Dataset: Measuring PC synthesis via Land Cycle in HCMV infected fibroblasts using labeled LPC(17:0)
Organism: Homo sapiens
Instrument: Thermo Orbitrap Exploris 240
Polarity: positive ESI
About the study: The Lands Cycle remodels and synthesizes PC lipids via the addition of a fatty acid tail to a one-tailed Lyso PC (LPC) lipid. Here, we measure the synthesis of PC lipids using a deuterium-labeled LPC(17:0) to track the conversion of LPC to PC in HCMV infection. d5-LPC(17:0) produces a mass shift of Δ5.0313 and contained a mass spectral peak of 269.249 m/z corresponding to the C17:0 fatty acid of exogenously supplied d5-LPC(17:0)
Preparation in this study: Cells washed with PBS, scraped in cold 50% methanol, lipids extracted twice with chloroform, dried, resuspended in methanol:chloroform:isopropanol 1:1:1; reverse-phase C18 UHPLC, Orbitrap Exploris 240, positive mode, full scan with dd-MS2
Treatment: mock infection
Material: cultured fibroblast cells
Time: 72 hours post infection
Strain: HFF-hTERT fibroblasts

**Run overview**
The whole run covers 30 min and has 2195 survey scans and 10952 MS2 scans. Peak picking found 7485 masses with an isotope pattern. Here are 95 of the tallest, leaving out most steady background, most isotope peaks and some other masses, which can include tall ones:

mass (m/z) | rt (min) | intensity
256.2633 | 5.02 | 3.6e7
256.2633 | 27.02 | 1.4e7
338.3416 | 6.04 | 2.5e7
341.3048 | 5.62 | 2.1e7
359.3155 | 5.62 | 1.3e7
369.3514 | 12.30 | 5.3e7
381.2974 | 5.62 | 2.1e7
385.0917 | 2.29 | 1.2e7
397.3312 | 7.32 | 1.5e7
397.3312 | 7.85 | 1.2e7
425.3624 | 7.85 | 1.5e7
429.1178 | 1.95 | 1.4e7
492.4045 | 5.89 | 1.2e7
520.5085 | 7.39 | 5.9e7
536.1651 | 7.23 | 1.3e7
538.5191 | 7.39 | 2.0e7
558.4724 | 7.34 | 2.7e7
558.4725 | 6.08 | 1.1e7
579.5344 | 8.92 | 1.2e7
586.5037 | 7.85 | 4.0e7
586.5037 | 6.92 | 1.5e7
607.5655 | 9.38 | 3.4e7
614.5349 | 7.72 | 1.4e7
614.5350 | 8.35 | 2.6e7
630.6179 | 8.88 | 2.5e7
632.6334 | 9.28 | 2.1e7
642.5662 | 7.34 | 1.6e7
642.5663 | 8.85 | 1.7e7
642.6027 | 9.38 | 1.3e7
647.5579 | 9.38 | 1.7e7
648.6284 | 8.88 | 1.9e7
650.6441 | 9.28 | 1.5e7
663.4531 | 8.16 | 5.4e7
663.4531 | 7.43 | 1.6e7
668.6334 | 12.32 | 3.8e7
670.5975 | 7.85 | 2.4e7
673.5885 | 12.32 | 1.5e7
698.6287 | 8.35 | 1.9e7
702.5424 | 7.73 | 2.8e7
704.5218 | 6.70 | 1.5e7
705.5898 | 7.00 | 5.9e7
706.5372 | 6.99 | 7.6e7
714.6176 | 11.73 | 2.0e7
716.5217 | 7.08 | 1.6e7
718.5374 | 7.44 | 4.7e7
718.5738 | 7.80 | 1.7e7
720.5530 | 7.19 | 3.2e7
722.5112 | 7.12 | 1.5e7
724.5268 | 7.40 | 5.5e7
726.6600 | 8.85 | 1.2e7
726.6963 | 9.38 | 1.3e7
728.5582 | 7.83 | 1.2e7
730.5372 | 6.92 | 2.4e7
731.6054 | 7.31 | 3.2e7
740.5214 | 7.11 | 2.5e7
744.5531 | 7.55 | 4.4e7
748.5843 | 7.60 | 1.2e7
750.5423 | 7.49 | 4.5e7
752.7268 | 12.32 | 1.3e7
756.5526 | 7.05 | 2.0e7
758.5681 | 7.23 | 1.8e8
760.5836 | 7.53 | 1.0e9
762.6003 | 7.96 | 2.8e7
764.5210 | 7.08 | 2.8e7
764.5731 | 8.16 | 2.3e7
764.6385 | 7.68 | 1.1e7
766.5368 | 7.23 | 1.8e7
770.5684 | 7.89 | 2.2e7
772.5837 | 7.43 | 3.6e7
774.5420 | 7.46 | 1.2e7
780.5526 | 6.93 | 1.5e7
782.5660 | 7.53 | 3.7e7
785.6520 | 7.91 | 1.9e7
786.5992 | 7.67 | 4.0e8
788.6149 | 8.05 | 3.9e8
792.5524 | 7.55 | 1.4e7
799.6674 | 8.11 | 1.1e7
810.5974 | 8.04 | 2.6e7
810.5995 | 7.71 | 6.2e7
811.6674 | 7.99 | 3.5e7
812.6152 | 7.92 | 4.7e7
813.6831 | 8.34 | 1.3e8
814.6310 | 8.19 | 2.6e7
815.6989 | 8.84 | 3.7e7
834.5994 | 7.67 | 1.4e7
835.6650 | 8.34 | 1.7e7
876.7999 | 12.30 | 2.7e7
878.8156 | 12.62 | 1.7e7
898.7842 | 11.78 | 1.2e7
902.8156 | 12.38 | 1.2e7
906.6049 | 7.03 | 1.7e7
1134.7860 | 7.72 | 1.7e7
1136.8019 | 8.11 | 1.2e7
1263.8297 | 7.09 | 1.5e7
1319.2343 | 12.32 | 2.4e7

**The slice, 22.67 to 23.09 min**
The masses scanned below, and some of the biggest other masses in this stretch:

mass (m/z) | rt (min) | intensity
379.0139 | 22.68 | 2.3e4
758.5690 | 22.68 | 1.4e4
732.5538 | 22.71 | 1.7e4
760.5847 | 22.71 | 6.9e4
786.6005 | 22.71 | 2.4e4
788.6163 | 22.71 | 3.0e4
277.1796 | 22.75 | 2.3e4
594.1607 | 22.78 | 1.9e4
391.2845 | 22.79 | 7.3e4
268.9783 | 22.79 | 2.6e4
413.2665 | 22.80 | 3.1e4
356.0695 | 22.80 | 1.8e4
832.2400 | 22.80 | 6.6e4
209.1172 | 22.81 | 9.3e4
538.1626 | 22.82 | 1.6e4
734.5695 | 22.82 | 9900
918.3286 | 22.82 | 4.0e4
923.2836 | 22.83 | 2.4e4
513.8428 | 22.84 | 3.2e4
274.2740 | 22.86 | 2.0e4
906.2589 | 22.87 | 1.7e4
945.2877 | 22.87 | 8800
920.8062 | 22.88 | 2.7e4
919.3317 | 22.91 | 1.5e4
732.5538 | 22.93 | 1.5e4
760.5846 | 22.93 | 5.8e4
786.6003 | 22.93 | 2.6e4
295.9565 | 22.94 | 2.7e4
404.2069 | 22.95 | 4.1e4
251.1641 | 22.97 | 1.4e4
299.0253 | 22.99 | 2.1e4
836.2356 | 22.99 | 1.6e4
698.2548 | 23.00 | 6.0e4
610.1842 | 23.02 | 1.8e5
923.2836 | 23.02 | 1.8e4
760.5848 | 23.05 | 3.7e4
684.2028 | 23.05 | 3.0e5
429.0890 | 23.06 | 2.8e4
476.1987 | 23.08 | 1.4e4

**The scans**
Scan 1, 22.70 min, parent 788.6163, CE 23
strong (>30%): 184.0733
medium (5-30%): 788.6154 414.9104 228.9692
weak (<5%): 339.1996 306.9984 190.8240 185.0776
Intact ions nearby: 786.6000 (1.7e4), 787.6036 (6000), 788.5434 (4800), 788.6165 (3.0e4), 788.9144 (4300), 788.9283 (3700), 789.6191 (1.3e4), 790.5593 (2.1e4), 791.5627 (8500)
Level 3: PC 36:1 | C44H86NO8P | [M+H]+.
Fragment ions:
m/z 184.0733 C5H15NO4P+
m/z 788.6154 C44H87NO8P+ (precursor)

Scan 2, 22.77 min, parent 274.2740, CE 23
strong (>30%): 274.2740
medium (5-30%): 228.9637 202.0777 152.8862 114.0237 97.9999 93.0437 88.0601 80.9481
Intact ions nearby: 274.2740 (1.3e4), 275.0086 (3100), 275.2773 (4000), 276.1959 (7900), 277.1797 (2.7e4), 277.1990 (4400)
Ion formula probably C16H36NO2+.

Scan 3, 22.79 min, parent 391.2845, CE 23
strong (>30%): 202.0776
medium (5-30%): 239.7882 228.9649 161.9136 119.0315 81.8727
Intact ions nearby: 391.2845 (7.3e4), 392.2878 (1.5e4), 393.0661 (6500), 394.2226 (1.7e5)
Ion formula probably C24H39O4+. This scan alone may not settle the call.

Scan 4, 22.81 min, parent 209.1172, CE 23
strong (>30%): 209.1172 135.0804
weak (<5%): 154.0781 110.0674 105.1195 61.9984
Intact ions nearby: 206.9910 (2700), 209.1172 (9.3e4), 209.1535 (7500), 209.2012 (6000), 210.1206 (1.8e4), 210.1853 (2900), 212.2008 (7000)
Composition C12H17O3+; not identified further.
Fragment ions:
m/z 135.0804 C9H11O+ (loss of C3H6O2)
m/z 209.1172 C12H17O3+ (precursor)
Ranked candidates for C12H16O3 [M+H]+:
ethyl 2-(4-methoxyphenyl)propanoate, CCOC(=O)C(C)c1ccc(OC)cc1, p=0.14
something else, p=0.86

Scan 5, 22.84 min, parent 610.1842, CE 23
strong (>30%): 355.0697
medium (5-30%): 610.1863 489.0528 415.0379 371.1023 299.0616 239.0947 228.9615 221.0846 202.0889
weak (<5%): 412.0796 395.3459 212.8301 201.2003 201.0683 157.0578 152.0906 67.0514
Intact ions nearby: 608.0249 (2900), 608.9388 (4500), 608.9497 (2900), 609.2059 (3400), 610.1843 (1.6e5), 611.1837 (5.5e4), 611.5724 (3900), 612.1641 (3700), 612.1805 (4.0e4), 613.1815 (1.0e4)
Reads as siloxane background ion.

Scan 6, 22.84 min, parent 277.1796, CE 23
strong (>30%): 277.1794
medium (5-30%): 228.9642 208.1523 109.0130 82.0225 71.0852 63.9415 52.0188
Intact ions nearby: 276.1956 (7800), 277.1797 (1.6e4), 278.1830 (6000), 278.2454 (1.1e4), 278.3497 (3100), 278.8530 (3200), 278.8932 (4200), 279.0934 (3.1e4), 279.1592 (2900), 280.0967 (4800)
Ion formula probably C17H25O3+. This scan alone may not settle the call.

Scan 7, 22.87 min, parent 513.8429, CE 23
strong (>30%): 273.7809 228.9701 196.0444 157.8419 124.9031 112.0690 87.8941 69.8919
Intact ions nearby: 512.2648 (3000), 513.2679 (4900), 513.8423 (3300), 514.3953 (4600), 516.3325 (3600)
Reads as inorganic or metal-containing ion. The spectrum may be mixed.

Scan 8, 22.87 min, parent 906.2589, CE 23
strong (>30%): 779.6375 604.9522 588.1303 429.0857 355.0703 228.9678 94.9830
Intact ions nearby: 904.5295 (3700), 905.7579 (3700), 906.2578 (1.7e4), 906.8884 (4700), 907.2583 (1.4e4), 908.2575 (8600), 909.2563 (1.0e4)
Reads as siloxane background ion. This scan alone may not settle the call.

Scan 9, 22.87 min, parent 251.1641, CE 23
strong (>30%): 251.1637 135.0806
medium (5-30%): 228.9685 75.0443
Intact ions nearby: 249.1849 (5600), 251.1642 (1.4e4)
Composition C15H23O3+; not identified further.
Fragment ions:
m/z 75.0443 C3H7O2+
m/z 135.0806 C9H11O+
m/z 251.1637 C15H23O3+ (precursor)

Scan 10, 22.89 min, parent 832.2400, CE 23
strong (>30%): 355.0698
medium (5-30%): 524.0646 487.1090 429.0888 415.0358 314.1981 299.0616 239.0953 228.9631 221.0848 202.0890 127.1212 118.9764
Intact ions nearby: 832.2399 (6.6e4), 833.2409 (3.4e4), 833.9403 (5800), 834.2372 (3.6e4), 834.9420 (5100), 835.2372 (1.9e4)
Reads as siloxane background ion.

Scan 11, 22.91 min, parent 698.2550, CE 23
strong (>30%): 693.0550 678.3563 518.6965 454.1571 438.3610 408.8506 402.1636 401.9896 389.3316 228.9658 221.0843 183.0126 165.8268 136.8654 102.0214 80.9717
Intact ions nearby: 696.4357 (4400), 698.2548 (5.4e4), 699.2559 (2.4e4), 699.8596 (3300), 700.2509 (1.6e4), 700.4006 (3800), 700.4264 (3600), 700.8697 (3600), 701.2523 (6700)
Reads as siloxane background ion. This scan alone may not settle the call.

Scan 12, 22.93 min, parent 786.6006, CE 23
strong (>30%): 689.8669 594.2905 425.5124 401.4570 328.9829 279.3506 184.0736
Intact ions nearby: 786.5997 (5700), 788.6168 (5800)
Fragments are those of a phosphatidylcholine. Mass fits PC 36:2, C44H84NO8P, as [M+H]+.
Fragment ions:
m/z 184.0736 C5H15NO4P+

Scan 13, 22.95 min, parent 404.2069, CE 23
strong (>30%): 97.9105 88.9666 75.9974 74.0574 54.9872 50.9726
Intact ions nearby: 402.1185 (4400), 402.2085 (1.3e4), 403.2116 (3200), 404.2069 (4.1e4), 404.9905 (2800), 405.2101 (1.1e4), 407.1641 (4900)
Ion formula probably C22H30NO6+. This scan alone may not settle the call. Much of the strong signal is not assigned to this ion.

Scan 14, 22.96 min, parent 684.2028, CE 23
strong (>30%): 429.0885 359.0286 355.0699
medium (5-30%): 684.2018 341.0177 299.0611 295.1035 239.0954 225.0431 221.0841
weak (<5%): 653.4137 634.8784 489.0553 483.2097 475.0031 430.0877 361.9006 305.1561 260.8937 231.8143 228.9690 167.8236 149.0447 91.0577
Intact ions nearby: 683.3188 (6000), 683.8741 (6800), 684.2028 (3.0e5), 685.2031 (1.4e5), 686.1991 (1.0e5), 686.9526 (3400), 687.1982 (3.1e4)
Reads as siloxane background ion.

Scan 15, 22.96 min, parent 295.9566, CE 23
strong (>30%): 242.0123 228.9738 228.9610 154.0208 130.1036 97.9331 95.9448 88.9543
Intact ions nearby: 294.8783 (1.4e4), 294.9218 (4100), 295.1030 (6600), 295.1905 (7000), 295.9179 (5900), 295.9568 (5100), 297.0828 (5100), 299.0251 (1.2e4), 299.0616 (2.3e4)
Reads as inorganic or metal-containing ion. The spectrum may be mixed.

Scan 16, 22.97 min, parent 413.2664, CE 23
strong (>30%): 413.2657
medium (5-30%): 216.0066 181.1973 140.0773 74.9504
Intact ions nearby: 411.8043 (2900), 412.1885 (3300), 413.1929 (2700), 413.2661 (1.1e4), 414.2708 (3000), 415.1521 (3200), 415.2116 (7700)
Ion formula probably C24H38NaO4+. This scan alone may not settle the call.

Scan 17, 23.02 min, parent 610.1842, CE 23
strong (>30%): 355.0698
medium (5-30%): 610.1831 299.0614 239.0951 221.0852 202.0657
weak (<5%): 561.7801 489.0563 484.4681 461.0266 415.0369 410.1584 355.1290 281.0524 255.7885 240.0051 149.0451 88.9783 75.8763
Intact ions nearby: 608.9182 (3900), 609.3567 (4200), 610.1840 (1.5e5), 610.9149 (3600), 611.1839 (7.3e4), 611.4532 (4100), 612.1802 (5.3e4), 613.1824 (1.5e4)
Reads as siloxane background ion.

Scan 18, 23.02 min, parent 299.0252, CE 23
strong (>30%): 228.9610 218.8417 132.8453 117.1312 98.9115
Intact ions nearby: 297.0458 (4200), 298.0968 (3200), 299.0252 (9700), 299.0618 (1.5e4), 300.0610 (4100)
Reads as inorganic or metal-containing ion. The spectrum may be mixed.

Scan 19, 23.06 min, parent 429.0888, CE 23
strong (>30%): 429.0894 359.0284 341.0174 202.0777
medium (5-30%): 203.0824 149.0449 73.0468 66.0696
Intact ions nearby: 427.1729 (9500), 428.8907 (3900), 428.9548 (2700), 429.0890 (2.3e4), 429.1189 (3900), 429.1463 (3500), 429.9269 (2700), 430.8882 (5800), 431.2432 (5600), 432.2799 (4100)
Reads as siloxane background ion.

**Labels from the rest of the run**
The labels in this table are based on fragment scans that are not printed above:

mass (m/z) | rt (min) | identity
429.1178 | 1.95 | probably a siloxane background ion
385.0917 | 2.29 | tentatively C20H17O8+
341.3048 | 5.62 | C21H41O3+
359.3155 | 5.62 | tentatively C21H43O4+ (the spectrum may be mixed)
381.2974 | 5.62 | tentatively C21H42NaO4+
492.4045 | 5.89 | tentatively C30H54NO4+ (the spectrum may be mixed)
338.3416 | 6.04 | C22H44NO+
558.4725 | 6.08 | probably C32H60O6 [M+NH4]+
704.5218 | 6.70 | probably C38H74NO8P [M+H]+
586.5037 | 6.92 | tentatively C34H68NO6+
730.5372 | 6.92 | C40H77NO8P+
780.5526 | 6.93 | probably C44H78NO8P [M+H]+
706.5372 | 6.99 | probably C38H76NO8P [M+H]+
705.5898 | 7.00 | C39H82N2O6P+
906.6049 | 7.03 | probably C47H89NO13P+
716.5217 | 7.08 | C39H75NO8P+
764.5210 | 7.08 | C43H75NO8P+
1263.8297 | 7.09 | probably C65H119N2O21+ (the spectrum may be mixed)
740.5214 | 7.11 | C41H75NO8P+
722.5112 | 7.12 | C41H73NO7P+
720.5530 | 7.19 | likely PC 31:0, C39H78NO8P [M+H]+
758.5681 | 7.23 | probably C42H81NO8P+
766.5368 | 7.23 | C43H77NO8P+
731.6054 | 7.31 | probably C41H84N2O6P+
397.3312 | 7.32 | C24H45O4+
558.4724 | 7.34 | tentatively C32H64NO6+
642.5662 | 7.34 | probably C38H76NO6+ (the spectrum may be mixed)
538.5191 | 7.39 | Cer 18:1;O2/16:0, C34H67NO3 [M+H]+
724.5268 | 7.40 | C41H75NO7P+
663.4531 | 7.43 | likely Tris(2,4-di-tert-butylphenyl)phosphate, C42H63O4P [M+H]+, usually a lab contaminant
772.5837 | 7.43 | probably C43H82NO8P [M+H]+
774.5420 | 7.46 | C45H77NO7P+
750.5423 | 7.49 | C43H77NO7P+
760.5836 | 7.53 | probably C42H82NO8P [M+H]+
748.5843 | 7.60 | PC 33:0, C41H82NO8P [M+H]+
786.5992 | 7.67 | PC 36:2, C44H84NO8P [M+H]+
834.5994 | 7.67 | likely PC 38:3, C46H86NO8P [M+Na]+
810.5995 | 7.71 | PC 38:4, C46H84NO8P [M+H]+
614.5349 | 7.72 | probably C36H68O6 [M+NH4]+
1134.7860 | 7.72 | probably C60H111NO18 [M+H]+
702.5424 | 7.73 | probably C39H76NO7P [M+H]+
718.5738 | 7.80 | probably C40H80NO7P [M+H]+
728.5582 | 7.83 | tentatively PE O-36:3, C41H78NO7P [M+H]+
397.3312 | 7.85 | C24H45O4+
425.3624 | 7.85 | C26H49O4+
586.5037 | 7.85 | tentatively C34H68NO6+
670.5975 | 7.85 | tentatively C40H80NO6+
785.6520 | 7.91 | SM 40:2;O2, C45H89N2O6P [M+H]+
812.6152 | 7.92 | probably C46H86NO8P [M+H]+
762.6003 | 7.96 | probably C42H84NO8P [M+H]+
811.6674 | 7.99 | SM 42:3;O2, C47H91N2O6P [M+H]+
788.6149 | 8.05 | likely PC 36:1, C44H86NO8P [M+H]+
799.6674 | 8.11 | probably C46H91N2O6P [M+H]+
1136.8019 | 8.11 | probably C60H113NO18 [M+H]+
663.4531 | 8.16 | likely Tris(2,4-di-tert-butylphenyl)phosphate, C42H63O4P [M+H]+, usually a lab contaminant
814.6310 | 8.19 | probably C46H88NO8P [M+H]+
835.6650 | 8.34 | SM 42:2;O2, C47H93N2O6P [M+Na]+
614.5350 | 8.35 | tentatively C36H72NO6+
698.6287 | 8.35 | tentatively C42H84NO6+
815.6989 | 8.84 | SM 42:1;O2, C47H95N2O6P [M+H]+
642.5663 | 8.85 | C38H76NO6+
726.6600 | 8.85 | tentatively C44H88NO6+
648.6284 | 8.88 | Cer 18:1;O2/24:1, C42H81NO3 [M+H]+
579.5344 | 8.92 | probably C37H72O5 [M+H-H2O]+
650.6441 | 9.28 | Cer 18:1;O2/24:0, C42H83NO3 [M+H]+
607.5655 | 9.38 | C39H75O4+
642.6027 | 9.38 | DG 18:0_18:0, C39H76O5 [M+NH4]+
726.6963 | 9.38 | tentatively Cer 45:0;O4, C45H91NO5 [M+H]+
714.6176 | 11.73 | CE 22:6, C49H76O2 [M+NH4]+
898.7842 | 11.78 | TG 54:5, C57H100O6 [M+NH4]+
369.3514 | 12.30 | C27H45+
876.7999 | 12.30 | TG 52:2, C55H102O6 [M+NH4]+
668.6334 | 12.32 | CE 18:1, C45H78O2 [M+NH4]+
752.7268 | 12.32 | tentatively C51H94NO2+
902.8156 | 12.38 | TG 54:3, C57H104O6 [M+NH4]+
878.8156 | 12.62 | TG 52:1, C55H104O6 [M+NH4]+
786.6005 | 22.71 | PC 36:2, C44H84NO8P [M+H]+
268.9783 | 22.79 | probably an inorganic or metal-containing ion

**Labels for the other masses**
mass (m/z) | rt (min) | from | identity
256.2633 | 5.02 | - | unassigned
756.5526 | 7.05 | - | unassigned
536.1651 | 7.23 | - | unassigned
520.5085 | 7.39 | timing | probably [M+H-H2O]+ of the molecule that gives 538.5191 (Cer 18:1;O2/16:0)
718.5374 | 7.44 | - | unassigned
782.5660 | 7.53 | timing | probably [M+Na]+ of the molecule that gives 760.5836 (C42H82NO8P)
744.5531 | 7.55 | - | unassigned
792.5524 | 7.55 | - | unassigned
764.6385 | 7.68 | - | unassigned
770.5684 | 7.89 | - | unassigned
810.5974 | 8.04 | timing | probably [M+Na]+ of the molecule that gives 788.6149 (likely PC 36:1)
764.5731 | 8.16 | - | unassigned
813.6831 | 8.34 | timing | probably [M+H]+ of the molecule that gives 835.6650 (SM 42:2;O2)
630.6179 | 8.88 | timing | probably [M+H-H2O]+ of the molecule that gives 648.6284 (Cer 18:1;O2/24:1)
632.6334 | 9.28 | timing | probably [M+H-H2O]+ of the molecule that gives 650.6441 (Cer 18:1;O2/24:0)
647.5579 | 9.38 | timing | probably [M+Na]+ of the molecule that gives 642.6027 (DG 18:0_18:0)
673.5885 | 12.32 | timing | probably [M+Na]+ of the molecule that gives 668.6334 (CE 18:1)
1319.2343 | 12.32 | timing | probably [2M+NH4]+ of the molecule that gives 668.6334 (CE 18:1)
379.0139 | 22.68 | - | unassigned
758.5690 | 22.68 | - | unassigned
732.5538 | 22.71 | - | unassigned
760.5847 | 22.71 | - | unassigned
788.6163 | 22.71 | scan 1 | PC 36:1, C44H86NO8P [M+H]+
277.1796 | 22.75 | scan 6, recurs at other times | tentatively C17H25O3+ (perhaps background, or a peak's tail)
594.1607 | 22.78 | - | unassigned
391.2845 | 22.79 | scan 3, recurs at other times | tentatively C24H39O4+ (perhaps background, or a peak's tail)
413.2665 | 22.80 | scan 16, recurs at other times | tentatively C24H38NaO4+ (perhaps background, or a peak's tail)
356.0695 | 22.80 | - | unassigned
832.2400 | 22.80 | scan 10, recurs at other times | probably a siloxane background ion (perhaps background, or a peak's tail)
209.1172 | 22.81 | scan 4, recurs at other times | C12H17O3+ (perhaps background, or a peak's tail)
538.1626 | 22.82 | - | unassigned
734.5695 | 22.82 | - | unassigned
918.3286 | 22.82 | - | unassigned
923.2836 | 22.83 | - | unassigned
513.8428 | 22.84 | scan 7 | probably an inorganic or metal-containing ion
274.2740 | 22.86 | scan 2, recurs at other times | tentatively C16H36NO2+ (perhaps background, or a peak's tail)
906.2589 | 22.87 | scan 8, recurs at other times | probably a siloxane background ion (perhaps background, or a peak's tail)
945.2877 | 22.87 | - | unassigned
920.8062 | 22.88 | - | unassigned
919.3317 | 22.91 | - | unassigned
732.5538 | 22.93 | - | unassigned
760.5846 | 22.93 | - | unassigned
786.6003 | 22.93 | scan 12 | PC 36:2, C44H84NO8P [M+H]+
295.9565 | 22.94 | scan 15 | probably an inorganic or metal-containing ion
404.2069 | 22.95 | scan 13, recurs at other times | tentatively C22H30NO6+ (the spectrum may be mixed) (perhaps background, or a peak's tail)
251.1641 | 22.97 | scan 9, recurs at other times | C15H23O3+ (perhaps background, or a peak's tail)
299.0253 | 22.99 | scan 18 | probably an inorganic or metal-containing ion
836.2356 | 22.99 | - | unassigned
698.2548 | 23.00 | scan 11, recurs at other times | probably a siloxane background ion (perhaps background, or a peak's tail)
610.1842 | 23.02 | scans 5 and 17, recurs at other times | probably a siloxane background ion (perhaps background, or a peak's tail)
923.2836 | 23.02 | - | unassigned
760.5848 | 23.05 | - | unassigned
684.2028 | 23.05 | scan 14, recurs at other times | probably a siloxane background ion (perhaps background, or a peak's tail)
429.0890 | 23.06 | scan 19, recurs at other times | probably a siloxane background ion (perhaps background, or a peak's tail)
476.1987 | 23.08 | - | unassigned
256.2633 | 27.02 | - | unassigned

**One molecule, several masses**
- At 7.39 min, 2 masses probably come from one molecule, Cer 18:1;O2/16:0 (C34H67NO3): 538.5191 [M+H]+ and 520.5085 [M+H-H2O]+.
- At 7.53 min, 2 masses probably come from one molecule, C42H82NO8P: 760.5836 [M+H]+ and 782.5660 [M+Na]+.
- At 8.05 min, 2 masses probably come from one molecule, likely PC 36:1 (C44H86NO8P): 788.6149 [M+H]+ and 810.5974 [M+Na]+.
- At 8.34 min, 2 masses probably come from one molecule, SM 42:2;O2 (C47H93N2O6P): 835.6650 [M+Na]+ and 813.6831 [M+H]+.
- At 8.88 min, 2 masses probably come from one molecule, Cer 18:1;O2/24:1 (C42H81NO3): 648.6284 [M+H]+ and 630.6179 [M+H-H2O]+.
- At 9.28 min, 2 masses probably come from one molecule, Cer 18:1;O2/24:0 (C42H83NO3): 650.6441 [M+H]+ and 632.6334 [M+H-H2O]+.
- At 9.38 min, 2 masses probably come from one molecule, DG 18:0_18:0 (C39H76O5): 642.6027 [M+NH4]+ and 647.5579 [M+Na]+.
- At 12.32 min, 3 masses probably come from one molecule, CE 18:1 (C45H78O2): 668.6334 [M+NH4]+, 673.5885 [M+Na]+ and 1319.2343 [2M+NH4]+.